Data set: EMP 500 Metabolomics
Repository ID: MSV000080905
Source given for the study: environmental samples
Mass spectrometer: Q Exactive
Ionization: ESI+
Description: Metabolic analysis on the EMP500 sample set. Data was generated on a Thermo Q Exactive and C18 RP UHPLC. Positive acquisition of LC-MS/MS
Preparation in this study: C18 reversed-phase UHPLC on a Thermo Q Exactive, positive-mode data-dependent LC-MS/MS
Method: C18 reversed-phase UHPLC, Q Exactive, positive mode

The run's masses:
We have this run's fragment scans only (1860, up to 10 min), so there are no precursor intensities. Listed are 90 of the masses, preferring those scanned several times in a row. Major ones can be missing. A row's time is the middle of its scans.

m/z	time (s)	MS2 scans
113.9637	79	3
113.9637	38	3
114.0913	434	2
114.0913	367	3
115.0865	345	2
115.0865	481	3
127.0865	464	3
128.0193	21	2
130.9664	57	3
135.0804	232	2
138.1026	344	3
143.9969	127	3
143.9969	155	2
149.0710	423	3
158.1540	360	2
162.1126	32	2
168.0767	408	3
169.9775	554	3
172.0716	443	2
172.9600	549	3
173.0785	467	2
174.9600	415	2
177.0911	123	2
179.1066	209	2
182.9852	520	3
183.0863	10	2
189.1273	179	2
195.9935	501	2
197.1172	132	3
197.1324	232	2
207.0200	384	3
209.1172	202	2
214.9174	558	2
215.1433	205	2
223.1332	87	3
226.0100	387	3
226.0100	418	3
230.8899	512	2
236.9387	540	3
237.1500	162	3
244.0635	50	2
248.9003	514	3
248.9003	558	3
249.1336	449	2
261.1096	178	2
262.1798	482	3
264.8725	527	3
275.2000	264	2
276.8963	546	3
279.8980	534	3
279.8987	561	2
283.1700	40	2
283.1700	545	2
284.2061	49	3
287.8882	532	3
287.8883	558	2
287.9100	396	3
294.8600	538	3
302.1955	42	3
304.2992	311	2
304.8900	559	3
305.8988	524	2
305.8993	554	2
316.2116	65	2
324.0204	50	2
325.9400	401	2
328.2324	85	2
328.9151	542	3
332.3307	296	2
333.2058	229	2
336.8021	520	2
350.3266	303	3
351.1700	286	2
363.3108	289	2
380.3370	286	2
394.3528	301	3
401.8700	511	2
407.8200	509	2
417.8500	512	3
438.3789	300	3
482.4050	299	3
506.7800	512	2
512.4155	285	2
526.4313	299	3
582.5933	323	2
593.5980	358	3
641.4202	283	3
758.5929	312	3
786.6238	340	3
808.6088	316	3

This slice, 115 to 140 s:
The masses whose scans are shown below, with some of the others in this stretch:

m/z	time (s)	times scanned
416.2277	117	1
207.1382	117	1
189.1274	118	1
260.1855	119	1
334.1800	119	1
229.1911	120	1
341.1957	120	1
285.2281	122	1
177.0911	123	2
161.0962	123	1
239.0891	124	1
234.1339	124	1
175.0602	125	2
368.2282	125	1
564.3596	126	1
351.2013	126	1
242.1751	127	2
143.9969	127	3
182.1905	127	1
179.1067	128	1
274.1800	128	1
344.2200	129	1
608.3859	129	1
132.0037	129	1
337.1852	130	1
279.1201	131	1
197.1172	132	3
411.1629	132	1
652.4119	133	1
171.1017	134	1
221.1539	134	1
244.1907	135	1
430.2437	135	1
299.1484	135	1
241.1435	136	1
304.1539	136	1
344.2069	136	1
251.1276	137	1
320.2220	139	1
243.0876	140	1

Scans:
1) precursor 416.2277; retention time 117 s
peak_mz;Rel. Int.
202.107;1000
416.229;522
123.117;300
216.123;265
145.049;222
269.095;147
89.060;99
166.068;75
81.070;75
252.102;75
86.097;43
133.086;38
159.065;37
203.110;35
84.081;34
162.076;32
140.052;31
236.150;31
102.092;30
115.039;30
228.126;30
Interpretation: C20H34NO8+; most likely C20H33NO8 as [M+H]+. No structure assigned.
Peaks:
- 81.070: C6H9+
- 86.097: C5H12N+
- 89.060: C4H9O2+
- 123.117: C9H15+
- 145.049: C6H9O4+
- 202.107: C9H16NO4+
- 216.123: C10H18NO4+
- 416.229: precursor

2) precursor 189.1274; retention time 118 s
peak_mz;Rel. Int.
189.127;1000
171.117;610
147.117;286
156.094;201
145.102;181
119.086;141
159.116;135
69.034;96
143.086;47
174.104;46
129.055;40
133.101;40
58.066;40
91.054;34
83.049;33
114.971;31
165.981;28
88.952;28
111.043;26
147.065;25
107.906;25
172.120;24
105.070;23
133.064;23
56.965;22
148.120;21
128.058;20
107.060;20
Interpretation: The ion is C13H17O+.
Peaks:
- 69.034: C4H5O+
- 83.049: C5H7O+
- 91.054: C7H7+ (C6H10O lost)
- 119.086: C9H11+ (C4H6O lost)
- 133.101: C10H13+ (C3H4O lost)
- 143.086: C11H11+ (C2H6O lost)
- 145.102: C11H13+ (C2H4O lost)
- 147.117: C11H15+ (C2H2O lost)
- 156.094: C12H12+•
- 159.116: C12H15+ (CH2O lost)
- 171.117: C13H15+ (H2O lost)
- 189.127: precursor

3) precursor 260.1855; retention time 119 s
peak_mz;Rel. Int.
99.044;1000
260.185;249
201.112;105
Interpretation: The ion is C13H26NO4+.
Peaks:
- 99.044: C5H7O2+
- 201.112: C10H17O4+ (C3H9N lost)
- 260.185: precursor

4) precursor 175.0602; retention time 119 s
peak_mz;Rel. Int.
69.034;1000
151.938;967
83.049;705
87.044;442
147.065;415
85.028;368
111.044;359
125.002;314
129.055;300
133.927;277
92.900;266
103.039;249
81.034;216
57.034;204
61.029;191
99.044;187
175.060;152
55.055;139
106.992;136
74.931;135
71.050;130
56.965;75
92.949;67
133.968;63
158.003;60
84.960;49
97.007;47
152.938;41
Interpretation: The ion is C7H11O5+.
Peaks:
- 55.055: C4H7+
- 57.034: C3H5O+
- 61.029: C2H5O2+
- 69.034: C4H5O+
- 71.050: C4H7O+
- 81.034: C5H5O+ (C2H6O4 lost)
- 83.049: C5H7O+ (C2H4O4 lost)
- 85.028: C4H5O2+ (C3H6O3 lost)
- 87.044: C4H7O2+ (C3H4O3 lost)
- 99.044: C5H7O2+ (C2H4O3 lost)
- 103.039: C4H7O3+ (C3H4O2 lost)
- 111.044: C6H7O2+ (CH2O2 + H2O lost)
- 129.055: C6H9O3+ (CH2O2 lost)
- 147.065: C6H11O4+ (CO lost)
- 175.060: precursor
Structure candidates, most likely first:
- O=COC1COC2C(O)COC12 as [M+H]+, p=29%
- O=COC(CO)C1OCC(O)C1O as [M+H-H2O]+, p=6%
- [2-(3,4-dihydroxyoxolan-2-yl)-2-hydroxyethyl] formate, O=COCC(O)C1OCC(O)C1O as [M+H-H2O]+, p=3%
- none of these, p=62%

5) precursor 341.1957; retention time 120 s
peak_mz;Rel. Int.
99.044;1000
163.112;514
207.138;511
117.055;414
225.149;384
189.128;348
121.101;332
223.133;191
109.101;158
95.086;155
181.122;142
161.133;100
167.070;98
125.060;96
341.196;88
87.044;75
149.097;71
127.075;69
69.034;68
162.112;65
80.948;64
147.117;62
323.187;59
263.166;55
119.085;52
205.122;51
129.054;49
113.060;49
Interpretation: The ion is C18H29O6+.
Peaks:
- 69.034: C4H5O+
- 87.044: C4H7O2+
- 95.086: C7H11+
- 99.044: C5H7O2+
- 109.101: C8H13+
- 113.060: C6H9O2+
- 117.055: C5H9O3+
- 119.085: C9H11+
- 121.101: C9H13+
- 125.060: C7H9O2+
- 127.075: C7H11O2+
- 129.054: C6H9O3+
- 147.117: C11H15+
- 149.097: C10H13O+
- 161.133: C12H17+
- 163.112: C11H15O+
- 167.070: C9H11O3+
- 181.122: C11H17O2+
- 189.128: C13H17O+
- 205.122: C13H17O2+
- 207.138: C13H19O2+
- 223.133: C13H19O3+
- 225.149: C13H21O3+
- 323.187: C18H27O5+ (H2O lost)
- 341.196: precursor

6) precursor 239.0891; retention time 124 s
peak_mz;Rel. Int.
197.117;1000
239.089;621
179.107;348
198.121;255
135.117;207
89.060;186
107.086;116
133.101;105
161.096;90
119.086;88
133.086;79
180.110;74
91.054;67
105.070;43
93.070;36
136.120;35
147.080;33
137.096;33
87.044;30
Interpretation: The ion is C10H16NaO5+. Another ion of the same compound would help confirm this. Much of the strong signal is not assigned to this ion.

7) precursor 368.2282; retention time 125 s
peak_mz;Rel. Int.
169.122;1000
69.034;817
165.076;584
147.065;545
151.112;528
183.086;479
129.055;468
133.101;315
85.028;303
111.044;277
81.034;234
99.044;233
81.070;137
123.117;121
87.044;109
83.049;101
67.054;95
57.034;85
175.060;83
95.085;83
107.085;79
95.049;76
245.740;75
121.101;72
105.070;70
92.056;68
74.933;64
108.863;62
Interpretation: Ion formula probably C16H34NO8+.
Peaks:
- 57.034: C3H5O+
- 67.054: C5H7+
- 69.034: C4H5O+
- 81.034: C5H5O+
- 81.070: C6H9+
- 83.049: C5H7O+
- 85.028: C4H5O2+
- 87.044: C4H7O2+
- 95.049: C6H7O+
- 95.085: C7H11+
- 99.044: C5H7O2+
- 105.070: C8H9+
- 107.085: C8H11+
- 111.044: C6H7O2+
- 121.101: C9H13+
- 123.117: C9H15+
- 129.055: C6H9O3+
- 133.101: C10H13+
- 147.065: C6H11O4+
- 151.112: C10H15O+
- 165.076: C6H13O5+
- 169.122: C10H17O2+
- 175.060: C7H11O5+
- 183.086: C6H15O6+

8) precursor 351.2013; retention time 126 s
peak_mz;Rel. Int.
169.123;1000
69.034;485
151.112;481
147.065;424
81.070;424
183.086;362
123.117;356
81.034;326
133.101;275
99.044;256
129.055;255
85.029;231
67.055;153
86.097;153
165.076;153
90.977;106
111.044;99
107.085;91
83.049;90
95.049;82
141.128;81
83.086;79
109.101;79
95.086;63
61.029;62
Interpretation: By mass alone: 169.123 C10H17O2+, 151.112 C10H15O+, 141.128 C9H17O+, 133.101 C10H13+, 129.055 C6H9O3+, 123.117 C9H15+, 109.101 C8H13+, 107.085 C8H11+, 95.086 C7H11+, 95.049 C6H7O+, 86.097 C5H12N+, 85.029 C4H5O2+, 83.086 C6H11+, 83.049 C5H7O+, 81.070 C6H9+, 81.034 C5H5O+, 69.034 C4H5O+, 67.055 C5H7+, 61.029 C2H5O2+. Commonly read as 86.097 (leucine or isoleucine immonium), though other structures fit.

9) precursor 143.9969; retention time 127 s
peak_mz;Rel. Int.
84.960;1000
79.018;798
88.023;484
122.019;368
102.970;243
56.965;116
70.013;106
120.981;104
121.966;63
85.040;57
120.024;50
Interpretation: By mass alone: 79.018 C5H3O+.

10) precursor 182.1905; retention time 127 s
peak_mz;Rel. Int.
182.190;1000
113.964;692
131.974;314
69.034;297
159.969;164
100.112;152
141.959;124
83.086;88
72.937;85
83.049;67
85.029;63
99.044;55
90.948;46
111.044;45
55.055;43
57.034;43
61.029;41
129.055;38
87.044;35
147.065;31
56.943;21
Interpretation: Ion formula probably C12H24N+. Much of the strong signal is not assigned to this ion.

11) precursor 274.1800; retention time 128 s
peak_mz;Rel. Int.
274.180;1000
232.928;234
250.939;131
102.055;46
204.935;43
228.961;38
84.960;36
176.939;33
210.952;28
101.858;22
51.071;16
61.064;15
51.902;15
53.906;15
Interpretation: The ion is C17H24NO2+. This scan alone may not settle the call.

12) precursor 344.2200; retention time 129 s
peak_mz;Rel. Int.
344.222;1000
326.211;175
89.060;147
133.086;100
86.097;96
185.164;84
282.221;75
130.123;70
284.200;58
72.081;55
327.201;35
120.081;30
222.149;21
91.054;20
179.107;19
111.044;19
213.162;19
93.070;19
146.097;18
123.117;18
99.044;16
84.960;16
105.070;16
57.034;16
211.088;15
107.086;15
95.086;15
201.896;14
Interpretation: Mass differences fit C2H4O2 to 284.200. By mass alone: 146.097 C10H12N+, 123.117 C9H15+, 120.081 C8H10N+, 111.044 C6H7O2+, 107.086 C8H11+, 105.070 C8H9+, 95.086 C7H11+, 93.070 C7H9+, 91.054 C7H7+, 89.060 C4H9O2+, 86.097 C5H12N+, 72.081 C4H10N+, 57.034 C3H5O+. Commonly read as 120.081 (phenylalanine immonium), 89.060 (polyethylene glycol unit), 86.097 (leucine or isoleucine immonium), though other structures fit.

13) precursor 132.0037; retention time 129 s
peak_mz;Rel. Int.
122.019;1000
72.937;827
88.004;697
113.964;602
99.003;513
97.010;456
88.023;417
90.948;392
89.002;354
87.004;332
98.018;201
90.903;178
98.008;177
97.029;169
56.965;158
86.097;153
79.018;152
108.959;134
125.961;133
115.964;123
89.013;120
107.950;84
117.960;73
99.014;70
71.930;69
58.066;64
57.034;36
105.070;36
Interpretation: No annotation.

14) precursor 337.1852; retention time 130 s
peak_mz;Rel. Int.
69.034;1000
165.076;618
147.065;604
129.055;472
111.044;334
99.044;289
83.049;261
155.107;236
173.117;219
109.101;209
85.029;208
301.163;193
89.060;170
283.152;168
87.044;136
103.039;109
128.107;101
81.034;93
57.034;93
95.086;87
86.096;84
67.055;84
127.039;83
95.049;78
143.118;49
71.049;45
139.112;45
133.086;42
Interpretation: Ion formula probably C15H29O8+.
Peaks:
- 57.034: C3H5O+
- 67.055: C5H7+
- 69.034: C4H5O+
- 71.049: C4H7O+
- 81.034: C5H5O+
- 83.049: C5H7O+
- 85.029: C4H5O2+
- 87.044: C4H7O2+
- 89.060: C4H9O2+
- 95.049: C6H7O+
- 95.086: C7H11+
- 99.044: C5H7O2+
- 103.039: C4H7O3+
- 109.101: C8H13+
- 111.044: C6H7O2+
- 127.039: C6H7O3+
- 129.055: C6H9O3+
- 133.086: C6H13O3+
- 139.112: C9H15O+
- 147.065: C6H11O4+
- 155.107: C9H15O2+
- 165.076: C6H13O5+
- 173.117: C9H17O3+

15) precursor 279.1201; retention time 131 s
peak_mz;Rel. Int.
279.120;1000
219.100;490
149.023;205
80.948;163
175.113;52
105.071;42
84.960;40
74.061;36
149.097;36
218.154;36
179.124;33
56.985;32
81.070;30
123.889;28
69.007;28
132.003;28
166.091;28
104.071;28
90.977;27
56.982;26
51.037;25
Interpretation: Ion formula probably C13H20NaO5+.
Peaks:
- 81.070: C6H9+
- 105.071: C8H9+
- 149.023: C8H5O3+
- 149.097: C10H13O+
- 175.113: C12H15O+
- 219.100: C11H16NaO3+ (C2H4O2 lost)
- 279.120: precursor

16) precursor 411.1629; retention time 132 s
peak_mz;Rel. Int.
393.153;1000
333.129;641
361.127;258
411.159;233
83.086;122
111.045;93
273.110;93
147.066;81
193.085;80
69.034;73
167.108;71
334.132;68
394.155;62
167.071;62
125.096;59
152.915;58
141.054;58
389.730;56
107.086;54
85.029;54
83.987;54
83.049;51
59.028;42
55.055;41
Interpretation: Mass differences fit H2O to 393.153. Ranked ion formulas (unconfirmed): C19H22F3N4O3+, score 0.54. Top candidate: [M+H]+ of C19H21F3N4O3. If C19H22F3N4O3+: peaks explained: 393.153 C19H20F3N4O2+, 361.127 C18H16F3N4O+, 273.110 C14H16F3O2+, 167.108 C7H16FO3+, 167.071 C9H11O3+, 147.066 C7H7N4+, 141.054 C7H9O3+, 125.096 C8H13O+, 85.029 C4H5O2+, 83.086 C6H11+, 83.049 C5H7O+, 69.034 C4H5O+, 55.055 C4H7+.

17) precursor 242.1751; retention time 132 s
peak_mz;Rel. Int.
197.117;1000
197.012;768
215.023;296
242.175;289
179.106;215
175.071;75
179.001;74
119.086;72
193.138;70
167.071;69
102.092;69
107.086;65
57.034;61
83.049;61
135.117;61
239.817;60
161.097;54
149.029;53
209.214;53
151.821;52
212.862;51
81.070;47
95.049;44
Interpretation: C13H24NO3+; most likely C13H20O3 as [M+NH4]+. No structure assigned.
Peaks:
- 57.034: C3H5O+
- 81.070: C6H9+
- 83.049: C5H7O+
- 95.049: C6H7O+
- 107.086: C8H11+
- 119.086: C9H11+
- 135.117: C10H15+
- 161.097: C11H13O+
- 179.106: C11H15O2+
- 197.117: C11H17O3+ (C2H7N lost)
- 242.175: precursor

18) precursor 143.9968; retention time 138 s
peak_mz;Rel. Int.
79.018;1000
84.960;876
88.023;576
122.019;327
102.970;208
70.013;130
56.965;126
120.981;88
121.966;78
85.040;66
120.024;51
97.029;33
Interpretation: By mass alone: 79.018 C5H3O+.

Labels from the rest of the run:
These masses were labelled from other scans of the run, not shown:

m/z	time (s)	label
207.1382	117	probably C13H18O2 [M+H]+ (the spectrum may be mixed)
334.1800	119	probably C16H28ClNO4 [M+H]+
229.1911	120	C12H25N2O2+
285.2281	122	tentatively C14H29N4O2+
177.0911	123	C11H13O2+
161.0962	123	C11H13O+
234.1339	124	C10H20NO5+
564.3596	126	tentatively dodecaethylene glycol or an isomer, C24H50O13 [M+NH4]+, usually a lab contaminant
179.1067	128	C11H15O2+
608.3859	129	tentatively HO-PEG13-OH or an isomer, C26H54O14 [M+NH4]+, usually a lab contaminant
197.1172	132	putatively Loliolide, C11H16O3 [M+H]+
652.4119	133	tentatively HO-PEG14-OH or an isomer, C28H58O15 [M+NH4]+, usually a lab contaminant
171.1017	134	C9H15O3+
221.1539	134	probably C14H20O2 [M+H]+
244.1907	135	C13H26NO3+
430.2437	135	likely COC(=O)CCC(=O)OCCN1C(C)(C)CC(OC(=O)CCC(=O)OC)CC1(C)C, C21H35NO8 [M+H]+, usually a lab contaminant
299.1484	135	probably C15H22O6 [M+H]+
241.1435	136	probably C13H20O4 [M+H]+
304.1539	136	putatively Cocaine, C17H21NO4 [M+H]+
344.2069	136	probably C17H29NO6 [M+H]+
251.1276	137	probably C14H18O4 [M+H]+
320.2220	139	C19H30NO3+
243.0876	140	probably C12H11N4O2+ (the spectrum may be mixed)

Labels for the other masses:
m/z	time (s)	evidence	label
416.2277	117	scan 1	probably C20H33NO8 [M+H]+
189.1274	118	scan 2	C13H17O+
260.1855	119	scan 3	C13H26NO4+
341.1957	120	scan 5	C18H29O6+
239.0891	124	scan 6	probably C10H16NaO5+ (the spectrum may be mixed)
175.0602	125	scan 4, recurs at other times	C7H11O5+ (perhaps background, or a peak's tail)
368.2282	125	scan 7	tentatively C16H34NO8+
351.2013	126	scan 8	unknown
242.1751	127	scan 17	probably C13H20O3 [M+NH4]+
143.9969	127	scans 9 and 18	unknown
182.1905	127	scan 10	tentatively C12H24N+ (the spectrum may be mixed)
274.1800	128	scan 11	probably C17H24NO2+
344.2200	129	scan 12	unknown
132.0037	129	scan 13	unknown
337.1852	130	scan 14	tentatively C15H29O8+
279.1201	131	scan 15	tentatively C13H20NaO5+
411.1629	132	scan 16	unknown